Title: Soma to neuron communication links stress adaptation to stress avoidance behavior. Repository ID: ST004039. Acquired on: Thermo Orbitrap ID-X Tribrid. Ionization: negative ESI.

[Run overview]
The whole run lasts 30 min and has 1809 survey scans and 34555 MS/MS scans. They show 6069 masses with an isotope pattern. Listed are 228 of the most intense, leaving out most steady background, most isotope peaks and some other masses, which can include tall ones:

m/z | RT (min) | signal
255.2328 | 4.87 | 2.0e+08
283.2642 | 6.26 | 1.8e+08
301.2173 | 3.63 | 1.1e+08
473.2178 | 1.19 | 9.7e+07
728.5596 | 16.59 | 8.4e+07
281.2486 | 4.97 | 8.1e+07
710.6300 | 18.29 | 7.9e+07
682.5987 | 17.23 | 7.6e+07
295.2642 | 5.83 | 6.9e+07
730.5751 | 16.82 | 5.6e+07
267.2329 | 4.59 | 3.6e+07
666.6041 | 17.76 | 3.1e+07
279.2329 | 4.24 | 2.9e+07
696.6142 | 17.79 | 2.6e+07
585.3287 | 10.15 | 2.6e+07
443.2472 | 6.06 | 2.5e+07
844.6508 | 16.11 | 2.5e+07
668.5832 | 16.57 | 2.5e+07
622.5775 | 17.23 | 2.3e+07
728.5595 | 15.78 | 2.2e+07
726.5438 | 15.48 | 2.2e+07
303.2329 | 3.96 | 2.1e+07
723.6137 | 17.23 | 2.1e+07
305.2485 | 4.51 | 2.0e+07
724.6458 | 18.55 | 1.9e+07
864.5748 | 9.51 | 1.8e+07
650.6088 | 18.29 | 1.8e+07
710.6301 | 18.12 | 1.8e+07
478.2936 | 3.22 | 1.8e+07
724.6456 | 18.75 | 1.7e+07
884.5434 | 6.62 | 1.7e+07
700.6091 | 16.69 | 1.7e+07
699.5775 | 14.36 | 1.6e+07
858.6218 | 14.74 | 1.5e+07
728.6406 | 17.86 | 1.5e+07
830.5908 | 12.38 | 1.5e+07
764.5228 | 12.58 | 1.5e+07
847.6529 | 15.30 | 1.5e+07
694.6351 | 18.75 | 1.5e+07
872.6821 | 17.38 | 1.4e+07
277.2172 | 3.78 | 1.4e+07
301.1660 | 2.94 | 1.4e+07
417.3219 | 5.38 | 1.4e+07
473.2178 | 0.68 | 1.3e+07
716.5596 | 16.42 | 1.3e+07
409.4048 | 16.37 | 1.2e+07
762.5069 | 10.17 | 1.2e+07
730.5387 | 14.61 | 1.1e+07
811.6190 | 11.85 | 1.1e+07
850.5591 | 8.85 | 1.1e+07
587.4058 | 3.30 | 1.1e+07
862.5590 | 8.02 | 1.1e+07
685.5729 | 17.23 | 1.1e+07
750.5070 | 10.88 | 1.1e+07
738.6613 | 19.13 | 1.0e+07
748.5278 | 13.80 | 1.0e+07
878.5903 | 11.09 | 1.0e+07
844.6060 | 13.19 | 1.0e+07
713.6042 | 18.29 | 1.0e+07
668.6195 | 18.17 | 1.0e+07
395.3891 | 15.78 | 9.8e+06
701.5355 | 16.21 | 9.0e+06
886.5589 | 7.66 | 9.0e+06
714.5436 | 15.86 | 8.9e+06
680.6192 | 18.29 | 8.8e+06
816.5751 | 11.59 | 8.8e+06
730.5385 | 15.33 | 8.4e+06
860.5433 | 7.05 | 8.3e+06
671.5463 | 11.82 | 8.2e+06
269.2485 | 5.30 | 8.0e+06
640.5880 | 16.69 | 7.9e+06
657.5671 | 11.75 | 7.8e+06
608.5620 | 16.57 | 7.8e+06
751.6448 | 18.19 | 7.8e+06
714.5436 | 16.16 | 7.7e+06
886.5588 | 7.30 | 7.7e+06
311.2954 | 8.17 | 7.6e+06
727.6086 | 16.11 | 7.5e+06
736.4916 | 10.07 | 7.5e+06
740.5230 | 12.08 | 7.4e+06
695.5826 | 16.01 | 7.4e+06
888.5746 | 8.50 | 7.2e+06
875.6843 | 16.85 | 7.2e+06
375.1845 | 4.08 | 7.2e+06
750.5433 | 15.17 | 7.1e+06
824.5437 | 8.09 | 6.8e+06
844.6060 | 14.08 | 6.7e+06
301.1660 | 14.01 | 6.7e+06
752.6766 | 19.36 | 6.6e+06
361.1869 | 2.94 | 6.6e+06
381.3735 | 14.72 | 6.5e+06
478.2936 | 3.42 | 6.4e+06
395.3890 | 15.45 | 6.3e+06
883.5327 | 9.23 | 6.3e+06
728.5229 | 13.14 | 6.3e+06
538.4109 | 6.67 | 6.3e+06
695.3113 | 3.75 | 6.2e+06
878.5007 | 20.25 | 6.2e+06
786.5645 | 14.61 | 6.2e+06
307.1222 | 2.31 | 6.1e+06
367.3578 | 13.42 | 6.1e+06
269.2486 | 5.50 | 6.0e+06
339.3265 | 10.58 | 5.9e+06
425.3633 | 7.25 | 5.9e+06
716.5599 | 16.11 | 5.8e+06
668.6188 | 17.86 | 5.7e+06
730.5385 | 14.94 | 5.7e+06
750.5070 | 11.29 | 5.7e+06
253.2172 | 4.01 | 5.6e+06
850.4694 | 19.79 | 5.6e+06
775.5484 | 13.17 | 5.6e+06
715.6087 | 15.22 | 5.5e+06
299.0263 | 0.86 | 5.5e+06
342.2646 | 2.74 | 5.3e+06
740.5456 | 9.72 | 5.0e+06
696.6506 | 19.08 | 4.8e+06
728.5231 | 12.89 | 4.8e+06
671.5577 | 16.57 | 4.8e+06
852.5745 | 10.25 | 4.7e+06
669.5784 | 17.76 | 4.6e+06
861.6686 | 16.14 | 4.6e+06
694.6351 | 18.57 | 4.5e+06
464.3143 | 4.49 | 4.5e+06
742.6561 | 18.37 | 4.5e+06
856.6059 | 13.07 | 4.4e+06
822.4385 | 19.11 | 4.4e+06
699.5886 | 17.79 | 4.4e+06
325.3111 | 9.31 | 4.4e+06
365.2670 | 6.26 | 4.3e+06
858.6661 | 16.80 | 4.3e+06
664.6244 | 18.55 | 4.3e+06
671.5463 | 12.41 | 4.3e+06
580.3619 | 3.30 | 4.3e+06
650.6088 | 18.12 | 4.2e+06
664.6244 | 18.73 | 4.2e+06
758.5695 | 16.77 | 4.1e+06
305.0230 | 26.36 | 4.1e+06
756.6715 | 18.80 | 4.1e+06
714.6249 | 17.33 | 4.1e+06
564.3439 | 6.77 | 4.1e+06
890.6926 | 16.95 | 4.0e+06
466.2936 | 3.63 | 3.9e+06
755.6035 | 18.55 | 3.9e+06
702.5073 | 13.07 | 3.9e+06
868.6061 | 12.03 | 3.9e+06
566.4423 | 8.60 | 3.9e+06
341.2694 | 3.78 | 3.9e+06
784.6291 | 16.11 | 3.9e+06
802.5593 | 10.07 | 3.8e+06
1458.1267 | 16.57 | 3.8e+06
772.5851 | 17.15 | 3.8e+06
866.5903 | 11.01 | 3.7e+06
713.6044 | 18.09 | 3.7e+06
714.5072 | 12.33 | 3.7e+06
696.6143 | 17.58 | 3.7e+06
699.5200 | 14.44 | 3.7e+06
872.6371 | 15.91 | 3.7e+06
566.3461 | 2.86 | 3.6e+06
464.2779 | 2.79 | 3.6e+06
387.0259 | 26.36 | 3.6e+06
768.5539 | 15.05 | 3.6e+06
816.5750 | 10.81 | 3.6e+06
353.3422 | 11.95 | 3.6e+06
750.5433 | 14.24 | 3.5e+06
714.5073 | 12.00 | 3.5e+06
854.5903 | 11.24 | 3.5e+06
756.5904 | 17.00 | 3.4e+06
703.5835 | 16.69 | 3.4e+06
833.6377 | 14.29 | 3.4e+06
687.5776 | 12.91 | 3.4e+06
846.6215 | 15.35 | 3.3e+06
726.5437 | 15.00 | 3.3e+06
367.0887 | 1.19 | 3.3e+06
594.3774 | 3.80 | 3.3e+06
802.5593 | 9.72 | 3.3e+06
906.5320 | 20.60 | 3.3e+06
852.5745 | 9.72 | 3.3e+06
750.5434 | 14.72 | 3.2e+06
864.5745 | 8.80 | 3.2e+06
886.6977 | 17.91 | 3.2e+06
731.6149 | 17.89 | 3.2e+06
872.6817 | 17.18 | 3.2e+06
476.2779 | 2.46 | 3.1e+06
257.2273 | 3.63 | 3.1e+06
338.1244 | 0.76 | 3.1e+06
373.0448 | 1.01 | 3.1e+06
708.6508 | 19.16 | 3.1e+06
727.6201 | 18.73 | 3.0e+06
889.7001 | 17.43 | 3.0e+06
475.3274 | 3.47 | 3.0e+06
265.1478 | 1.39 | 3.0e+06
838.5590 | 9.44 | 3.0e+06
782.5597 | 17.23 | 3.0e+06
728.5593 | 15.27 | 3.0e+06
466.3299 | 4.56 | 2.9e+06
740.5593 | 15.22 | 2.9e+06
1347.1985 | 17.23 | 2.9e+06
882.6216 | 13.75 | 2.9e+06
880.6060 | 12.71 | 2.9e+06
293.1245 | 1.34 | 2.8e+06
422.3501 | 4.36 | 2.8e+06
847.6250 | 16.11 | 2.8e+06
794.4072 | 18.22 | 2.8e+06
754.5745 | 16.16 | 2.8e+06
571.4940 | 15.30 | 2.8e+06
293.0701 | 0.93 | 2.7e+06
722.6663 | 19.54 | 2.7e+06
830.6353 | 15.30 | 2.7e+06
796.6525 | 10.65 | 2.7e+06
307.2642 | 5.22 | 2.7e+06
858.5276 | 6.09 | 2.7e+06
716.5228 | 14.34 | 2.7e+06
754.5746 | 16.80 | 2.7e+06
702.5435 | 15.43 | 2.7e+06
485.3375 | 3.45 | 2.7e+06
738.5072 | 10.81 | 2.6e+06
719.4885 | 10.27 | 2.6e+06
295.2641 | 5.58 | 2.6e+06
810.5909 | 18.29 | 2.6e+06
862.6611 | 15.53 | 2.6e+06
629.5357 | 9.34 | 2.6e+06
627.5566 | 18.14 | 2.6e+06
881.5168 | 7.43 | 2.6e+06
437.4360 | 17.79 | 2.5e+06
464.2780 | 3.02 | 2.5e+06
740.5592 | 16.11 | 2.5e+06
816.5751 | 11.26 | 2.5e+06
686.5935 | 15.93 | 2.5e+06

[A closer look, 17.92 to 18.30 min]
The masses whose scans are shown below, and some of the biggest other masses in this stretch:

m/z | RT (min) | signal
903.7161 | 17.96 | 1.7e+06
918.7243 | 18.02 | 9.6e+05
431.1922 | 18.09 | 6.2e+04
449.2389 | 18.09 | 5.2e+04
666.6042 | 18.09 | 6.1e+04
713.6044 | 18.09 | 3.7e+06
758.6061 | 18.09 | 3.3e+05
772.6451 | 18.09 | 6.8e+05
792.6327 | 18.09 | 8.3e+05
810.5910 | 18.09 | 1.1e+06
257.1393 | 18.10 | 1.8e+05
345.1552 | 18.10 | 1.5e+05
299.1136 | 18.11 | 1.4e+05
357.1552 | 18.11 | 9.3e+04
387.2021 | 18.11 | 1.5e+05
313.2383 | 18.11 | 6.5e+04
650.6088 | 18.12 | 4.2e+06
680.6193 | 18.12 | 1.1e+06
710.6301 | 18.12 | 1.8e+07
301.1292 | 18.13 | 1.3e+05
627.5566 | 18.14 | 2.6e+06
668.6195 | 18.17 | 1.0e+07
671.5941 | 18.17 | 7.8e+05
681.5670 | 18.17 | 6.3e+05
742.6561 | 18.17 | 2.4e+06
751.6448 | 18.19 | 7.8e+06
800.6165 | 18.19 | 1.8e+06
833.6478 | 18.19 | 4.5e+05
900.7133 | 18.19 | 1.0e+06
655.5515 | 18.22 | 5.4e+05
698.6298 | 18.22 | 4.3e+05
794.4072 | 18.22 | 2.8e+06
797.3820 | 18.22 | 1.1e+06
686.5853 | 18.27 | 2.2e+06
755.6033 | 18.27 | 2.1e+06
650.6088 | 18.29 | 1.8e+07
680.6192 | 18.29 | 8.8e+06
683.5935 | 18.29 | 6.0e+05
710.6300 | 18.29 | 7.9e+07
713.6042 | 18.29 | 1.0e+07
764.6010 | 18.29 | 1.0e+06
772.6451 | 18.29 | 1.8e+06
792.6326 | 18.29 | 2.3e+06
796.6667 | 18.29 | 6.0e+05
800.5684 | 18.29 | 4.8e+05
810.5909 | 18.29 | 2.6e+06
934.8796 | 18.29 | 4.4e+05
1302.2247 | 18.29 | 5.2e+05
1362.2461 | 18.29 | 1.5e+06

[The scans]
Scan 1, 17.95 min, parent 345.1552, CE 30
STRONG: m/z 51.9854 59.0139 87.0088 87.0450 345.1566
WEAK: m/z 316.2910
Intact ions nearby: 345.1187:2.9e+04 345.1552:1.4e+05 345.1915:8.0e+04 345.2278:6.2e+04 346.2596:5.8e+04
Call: Ion formula probably C16H25O8-. The spectrum may be mixed.
Annotated peaks:
  345.1566: C16H25O8- (precursor)
  87.0450: C4H7O2-
  87.0088: C3H3O3-
  59.0139: C2H3O2-

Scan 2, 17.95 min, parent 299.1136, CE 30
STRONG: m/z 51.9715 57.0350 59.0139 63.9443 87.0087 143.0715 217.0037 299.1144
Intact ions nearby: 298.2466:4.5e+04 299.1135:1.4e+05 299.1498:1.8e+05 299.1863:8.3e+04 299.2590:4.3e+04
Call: Ion formula probably C14H19O7-. A better scan would help confirm this. The spectrum may be mixed.
Annotated peaks:
  299.1144: C14H19O7- (precursor)
  143.0715: C7H11O3-
  87.0087: C3H3O3-
  59.0139: C2H3O2-
  57.0350: C3H5O-

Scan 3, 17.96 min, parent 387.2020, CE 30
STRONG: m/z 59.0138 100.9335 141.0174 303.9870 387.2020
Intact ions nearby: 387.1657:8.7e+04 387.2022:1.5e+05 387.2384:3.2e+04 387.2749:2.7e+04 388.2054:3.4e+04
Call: Ion formula probably C19H31O8-. A better scan would help confirm this. The spectrum may be mixed.

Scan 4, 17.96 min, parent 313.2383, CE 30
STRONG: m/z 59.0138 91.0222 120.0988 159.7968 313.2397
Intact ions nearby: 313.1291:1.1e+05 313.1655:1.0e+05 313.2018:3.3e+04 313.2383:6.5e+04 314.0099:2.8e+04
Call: Ion formula probably C18H33O4-. The spectrum may be mixed.

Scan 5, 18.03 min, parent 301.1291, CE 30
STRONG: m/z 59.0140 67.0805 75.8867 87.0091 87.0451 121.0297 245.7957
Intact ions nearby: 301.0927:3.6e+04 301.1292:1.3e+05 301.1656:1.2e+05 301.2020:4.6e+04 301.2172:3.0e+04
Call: Ion formula C14H21O7-; adduct and structure open.
Annotated peaks:
  121.0297: C7H5O2-
  87.0451: C4H7O2-
  87.0091: C3H3O3-
  59.0140: C2H3O2-

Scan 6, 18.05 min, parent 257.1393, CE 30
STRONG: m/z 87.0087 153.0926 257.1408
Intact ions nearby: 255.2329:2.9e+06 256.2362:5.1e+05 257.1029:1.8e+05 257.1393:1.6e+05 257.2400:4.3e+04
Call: Ion formula C13H21O5-; adduct and structure open.
Annotated peaks:
  257.1408: C13H21O5- (precursor)
  153.0926: C9H13O2-
  87.0087: C3H3O3-

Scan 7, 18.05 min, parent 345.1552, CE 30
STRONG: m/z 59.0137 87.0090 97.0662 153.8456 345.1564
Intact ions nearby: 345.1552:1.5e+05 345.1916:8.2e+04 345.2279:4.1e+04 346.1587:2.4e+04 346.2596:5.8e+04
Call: Ion formula C16H25O8-; adduct and structure open.
Annotated peaks:
  345.1564: C16H25O8- (precursor)
  97.0662: C6H9O-
  87.0090: C3H3O3-
  59.0137: C2H3O2-

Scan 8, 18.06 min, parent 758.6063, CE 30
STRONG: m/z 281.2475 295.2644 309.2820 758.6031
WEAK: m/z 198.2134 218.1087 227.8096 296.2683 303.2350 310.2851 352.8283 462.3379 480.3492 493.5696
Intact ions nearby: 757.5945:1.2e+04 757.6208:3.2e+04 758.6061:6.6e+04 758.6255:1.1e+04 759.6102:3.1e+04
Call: Tentatively the lipid PE O-38:1 (C43H86NO7P, [M-H]-). A better scan would help confirm this.
Annotated peaks:
  758.6031: C43H85NO7P- (precursor)
  295.2644: C19H35O2-

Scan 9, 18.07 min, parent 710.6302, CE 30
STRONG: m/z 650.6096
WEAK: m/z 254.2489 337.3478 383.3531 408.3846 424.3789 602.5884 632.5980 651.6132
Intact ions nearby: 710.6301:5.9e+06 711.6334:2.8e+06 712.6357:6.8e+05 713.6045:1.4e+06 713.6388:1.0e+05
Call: Ion formula C43H84NO6-; adduct and structure open.
Annotated peaks:
  650.6096: C41H80NO4- (loss of C2H4O2)
  602.5884: C40H76NO2-
  408.3846: C26H50NO2-
  337.3478: C23H45O-

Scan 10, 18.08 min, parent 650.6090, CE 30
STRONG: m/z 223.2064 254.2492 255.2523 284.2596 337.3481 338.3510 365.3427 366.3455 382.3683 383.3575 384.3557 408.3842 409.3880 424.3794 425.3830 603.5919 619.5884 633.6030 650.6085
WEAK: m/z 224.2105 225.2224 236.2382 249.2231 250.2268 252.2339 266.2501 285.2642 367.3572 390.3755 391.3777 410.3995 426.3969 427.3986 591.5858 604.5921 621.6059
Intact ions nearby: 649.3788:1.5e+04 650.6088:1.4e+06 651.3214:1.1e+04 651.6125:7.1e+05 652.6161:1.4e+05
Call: Appears at about the same time as scan 9, and the two masses fit one molecule, C41H81NO4, as [M+CH3COO]- there and [M-H]- here. That would make the ion C41H80NO4-.

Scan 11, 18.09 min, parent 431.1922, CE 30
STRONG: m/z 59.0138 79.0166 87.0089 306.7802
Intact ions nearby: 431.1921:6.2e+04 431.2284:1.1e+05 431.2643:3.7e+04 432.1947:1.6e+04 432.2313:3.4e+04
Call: Ion formula probably C20H31O10-. The spectrum may be mixed.
Annotated peaks:
  87.0089: C3H3O3-
  59.0138: C2H3O2-

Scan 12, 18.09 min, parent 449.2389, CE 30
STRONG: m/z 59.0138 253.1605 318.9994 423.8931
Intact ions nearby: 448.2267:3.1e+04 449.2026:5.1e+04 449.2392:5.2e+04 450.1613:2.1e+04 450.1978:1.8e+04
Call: Ion formula probably C21H37O10-. This ion alone may not settle the call. The spectrum may be mixed.
Annotated peaks:
  253.1605: C18H21O-
  59.0138: C2H3O2-

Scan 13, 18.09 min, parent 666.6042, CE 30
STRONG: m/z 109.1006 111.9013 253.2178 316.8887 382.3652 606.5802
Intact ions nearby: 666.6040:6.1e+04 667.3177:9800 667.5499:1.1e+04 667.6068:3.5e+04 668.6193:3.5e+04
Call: Ion formula probably C41H80NO5-.

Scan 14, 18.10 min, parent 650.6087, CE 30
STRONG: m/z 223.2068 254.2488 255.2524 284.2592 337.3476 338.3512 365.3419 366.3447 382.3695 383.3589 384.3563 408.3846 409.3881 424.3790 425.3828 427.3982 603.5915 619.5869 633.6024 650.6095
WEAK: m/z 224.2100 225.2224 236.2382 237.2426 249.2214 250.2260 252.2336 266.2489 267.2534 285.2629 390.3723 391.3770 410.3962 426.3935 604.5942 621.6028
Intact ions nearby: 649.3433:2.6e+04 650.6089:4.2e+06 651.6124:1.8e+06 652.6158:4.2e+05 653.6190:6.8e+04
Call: Appears at about the same time as scan 9, and the two masses fit one molecule, C41H81NO4, as [M+CH3COO]- there and [M-H]- here. So this ion is probably C41H80NO4-.

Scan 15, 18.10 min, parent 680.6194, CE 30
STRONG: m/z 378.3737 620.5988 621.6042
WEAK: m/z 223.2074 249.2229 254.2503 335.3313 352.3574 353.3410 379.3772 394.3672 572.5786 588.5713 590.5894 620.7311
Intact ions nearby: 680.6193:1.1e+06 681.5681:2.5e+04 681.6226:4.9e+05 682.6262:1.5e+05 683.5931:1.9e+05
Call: Ion formula C42H82NO5-; adduct and structure open. Class: Sphingolipids.
Annotated peaks:
  620.5988: C40H78NO3- (loss of C2H4O2)
  590.5894: C39H76NO2- (loss of C3H6O3)
  588.5713: C39H74NO2- (loss of C3H8O3)
  378.3737: C25H48NO-
  335.3313: C23H43O-
  249.2229: C17H29O-
  223.2074: C15H27O-

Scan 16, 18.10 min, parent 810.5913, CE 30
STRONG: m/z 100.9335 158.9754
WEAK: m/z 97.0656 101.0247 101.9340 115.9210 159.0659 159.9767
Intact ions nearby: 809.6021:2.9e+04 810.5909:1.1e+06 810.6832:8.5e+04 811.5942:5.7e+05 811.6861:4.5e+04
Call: No annotation.

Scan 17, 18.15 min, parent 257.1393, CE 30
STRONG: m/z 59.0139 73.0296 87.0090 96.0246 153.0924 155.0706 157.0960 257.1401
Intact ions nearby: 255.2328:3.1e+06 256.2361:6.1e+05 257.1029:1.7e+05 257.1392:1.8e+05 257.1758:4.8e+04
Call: Ion formula C13H21O5-; adduct and structure open.
Annotated peaks:
  257.1401: C13H21O5- (precursor)
  155.0706: C8H11O3-
  153.0924: C9H13O2-
  87.0090: C3H3O3-
  73.0296: C3H5O2-
  59.0139: C2H3O2-

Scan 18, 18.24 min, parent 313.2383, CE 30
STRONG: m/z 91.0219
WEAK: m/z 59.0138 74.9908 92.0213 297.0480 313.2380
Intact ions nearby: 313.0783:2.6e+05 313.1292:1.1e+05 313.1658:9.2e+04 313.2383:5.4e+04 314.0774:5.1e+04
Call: Ion formula C18H33O4-; adduct and structure open. A better scan would help confirm this. Some main peaks are unassigned, so the spectrum may be mixed. The spectrum may be mixed.

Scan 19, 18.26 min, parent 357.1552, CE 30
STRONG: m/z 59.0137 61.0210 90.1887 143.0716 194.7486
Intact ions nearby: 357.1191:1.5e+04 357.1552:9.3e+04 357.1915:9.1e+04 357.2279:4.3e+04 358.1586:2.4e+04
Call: Ion formula C17H25O8-; adduct and structure open. A better scan would help confirm this. The spectrum may be mixed.
Annotated peaks:
  143.0716: C7H11O3-
  59.0137: C2H3O2-

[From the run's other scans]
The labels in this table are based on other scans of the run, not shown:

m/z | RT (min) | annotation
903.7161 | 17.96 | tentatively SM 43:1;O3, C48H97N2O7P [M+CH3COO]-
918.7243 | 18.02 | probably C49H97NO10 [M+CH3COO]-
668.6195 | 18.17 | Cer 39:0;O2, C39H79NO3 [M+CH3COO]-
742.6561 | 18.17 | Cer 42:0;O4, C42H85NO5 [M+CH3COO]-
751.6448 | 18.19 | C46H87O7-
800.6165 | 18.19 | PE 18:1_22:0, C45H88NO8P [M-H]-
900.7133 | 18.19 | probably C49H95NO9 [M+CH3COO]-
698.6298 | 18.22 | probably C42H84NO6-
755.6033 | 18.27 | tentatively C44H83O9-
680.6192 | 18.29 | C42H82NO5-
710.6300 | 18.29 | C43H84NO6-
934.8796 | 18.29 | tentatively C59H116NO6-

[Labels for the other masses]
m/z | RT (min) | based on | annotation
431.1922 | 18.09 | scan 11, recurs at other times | tentatively C20H31O10- (the spectrum may be mixed) (perhaps background, or a peak's tail)
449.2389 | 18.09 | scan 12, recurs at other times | tentatively C21H37O10- (the spectrum may be mixed) (perhaps background, or a peak's tail)
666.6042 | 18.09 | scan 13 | tentatively C41H80NO5-
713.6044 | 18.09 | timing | probably [M+NO3]- of the molecule that gives 710.6301 (C41H81NO4)
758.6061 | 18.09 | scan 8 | tentatively PE O-38:1, C43H86NO7P [M-H]-
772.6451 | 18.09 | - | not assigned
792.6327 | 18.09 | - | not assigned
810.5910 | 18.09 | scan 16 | not assigned
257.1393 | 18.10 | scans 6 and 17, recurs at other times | C13H21O5- (perhaps background, or a peak's tail)
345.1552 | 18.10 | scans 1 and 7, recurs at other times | tentatively C16H25O8- (the spectrum may be mixed) (perhaps background, or a peak's tail)
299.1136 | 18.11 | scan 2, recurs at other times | tentatively C14H19O7- (the spectrum may be mixed) (perhaps background, or a peak's tail)
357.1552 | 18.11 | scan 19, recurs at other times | probably C17H25O8- (the spectrum may be mixed) (perhaps background, or a peak's tail)
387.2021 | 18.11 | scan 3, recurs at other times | tentatively C19H31O8- (the spectrum may be mixed) (perhaps background, or a peak's tail)
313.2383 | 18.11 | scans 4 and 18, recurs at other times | tentatively C18H33O4- (the spectrum may be mixed) (perhaps background, or a peak's tail)
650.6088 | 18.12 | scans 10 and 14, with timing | probably [M-H]- of the molecule that gives 710.6301 (C41H81NO4)
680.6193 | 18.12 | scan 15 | C42H82NO5-
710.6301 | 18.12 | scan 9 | C43H84NO6-, which with 650.6088 and 713.6044 fits [M+CH3COO]- of C41H81NO4
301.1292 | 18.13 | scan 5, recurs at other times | C14H21O7- (perhaps background, or a peak's tail)
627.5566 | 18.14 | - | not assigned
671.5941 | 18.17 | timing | probably [M+NO3]- of the molecule that gives 668.6195 (Cer 39:0;O2)
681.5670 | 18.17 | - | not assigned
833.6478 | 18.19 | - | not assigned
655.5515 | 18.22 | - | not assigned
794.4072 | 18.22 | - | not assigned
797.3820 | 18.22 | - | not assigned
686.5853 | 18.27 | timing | probably [M+Cl]- of the molecule that gives 710.6300 (C41H81NO4)
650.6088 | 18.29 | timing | probably [M-H]- of the molecule that gives 710.6300 (C41H81NO4)
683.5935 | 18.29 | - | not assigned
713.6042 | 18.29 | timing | probably [M+NO3]- of the molecule that gives 710.6300 (C41H81NO4)
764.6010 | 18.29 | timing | probably [M+CF3COO]- of the molecule that gives 710.6300 (C41H81NO4)
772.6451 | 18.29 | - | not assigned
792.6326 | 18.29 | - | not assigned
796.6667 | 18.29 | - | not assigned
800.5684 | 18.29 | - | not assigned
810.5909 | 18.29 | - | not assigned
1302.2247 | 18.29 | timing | probably [2M-H]- of the molecule that gives 710.6300 (C41H81NO4)
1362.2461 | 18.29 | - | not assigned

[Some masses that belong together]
- At 18.12 min, 3 masses probably come from one molecule, C41H81NO4: 710.6301 [M+CH3COO]-, 650.6088 [M-H]- and 713.6044 [M+NO3]-.
- At 18.17 min, 2 masses probably come from one molecule, Cer 39:0;O2 (C39H79NO3): 668.6195 [M+CH3COO]- and 671.5941 [M+NO3]-.
- At 18.29 min, 6 masses probably come from one molecule, C41H81NO4: 710.6300 [M+CH3COO]-, 650.6088 [M-H]-, 686.5853 [M+Cl]-, 713.6042 [M+NO3]-, 764.6010 [M+CF3COO]- and 1302.2247 [2M-H]-.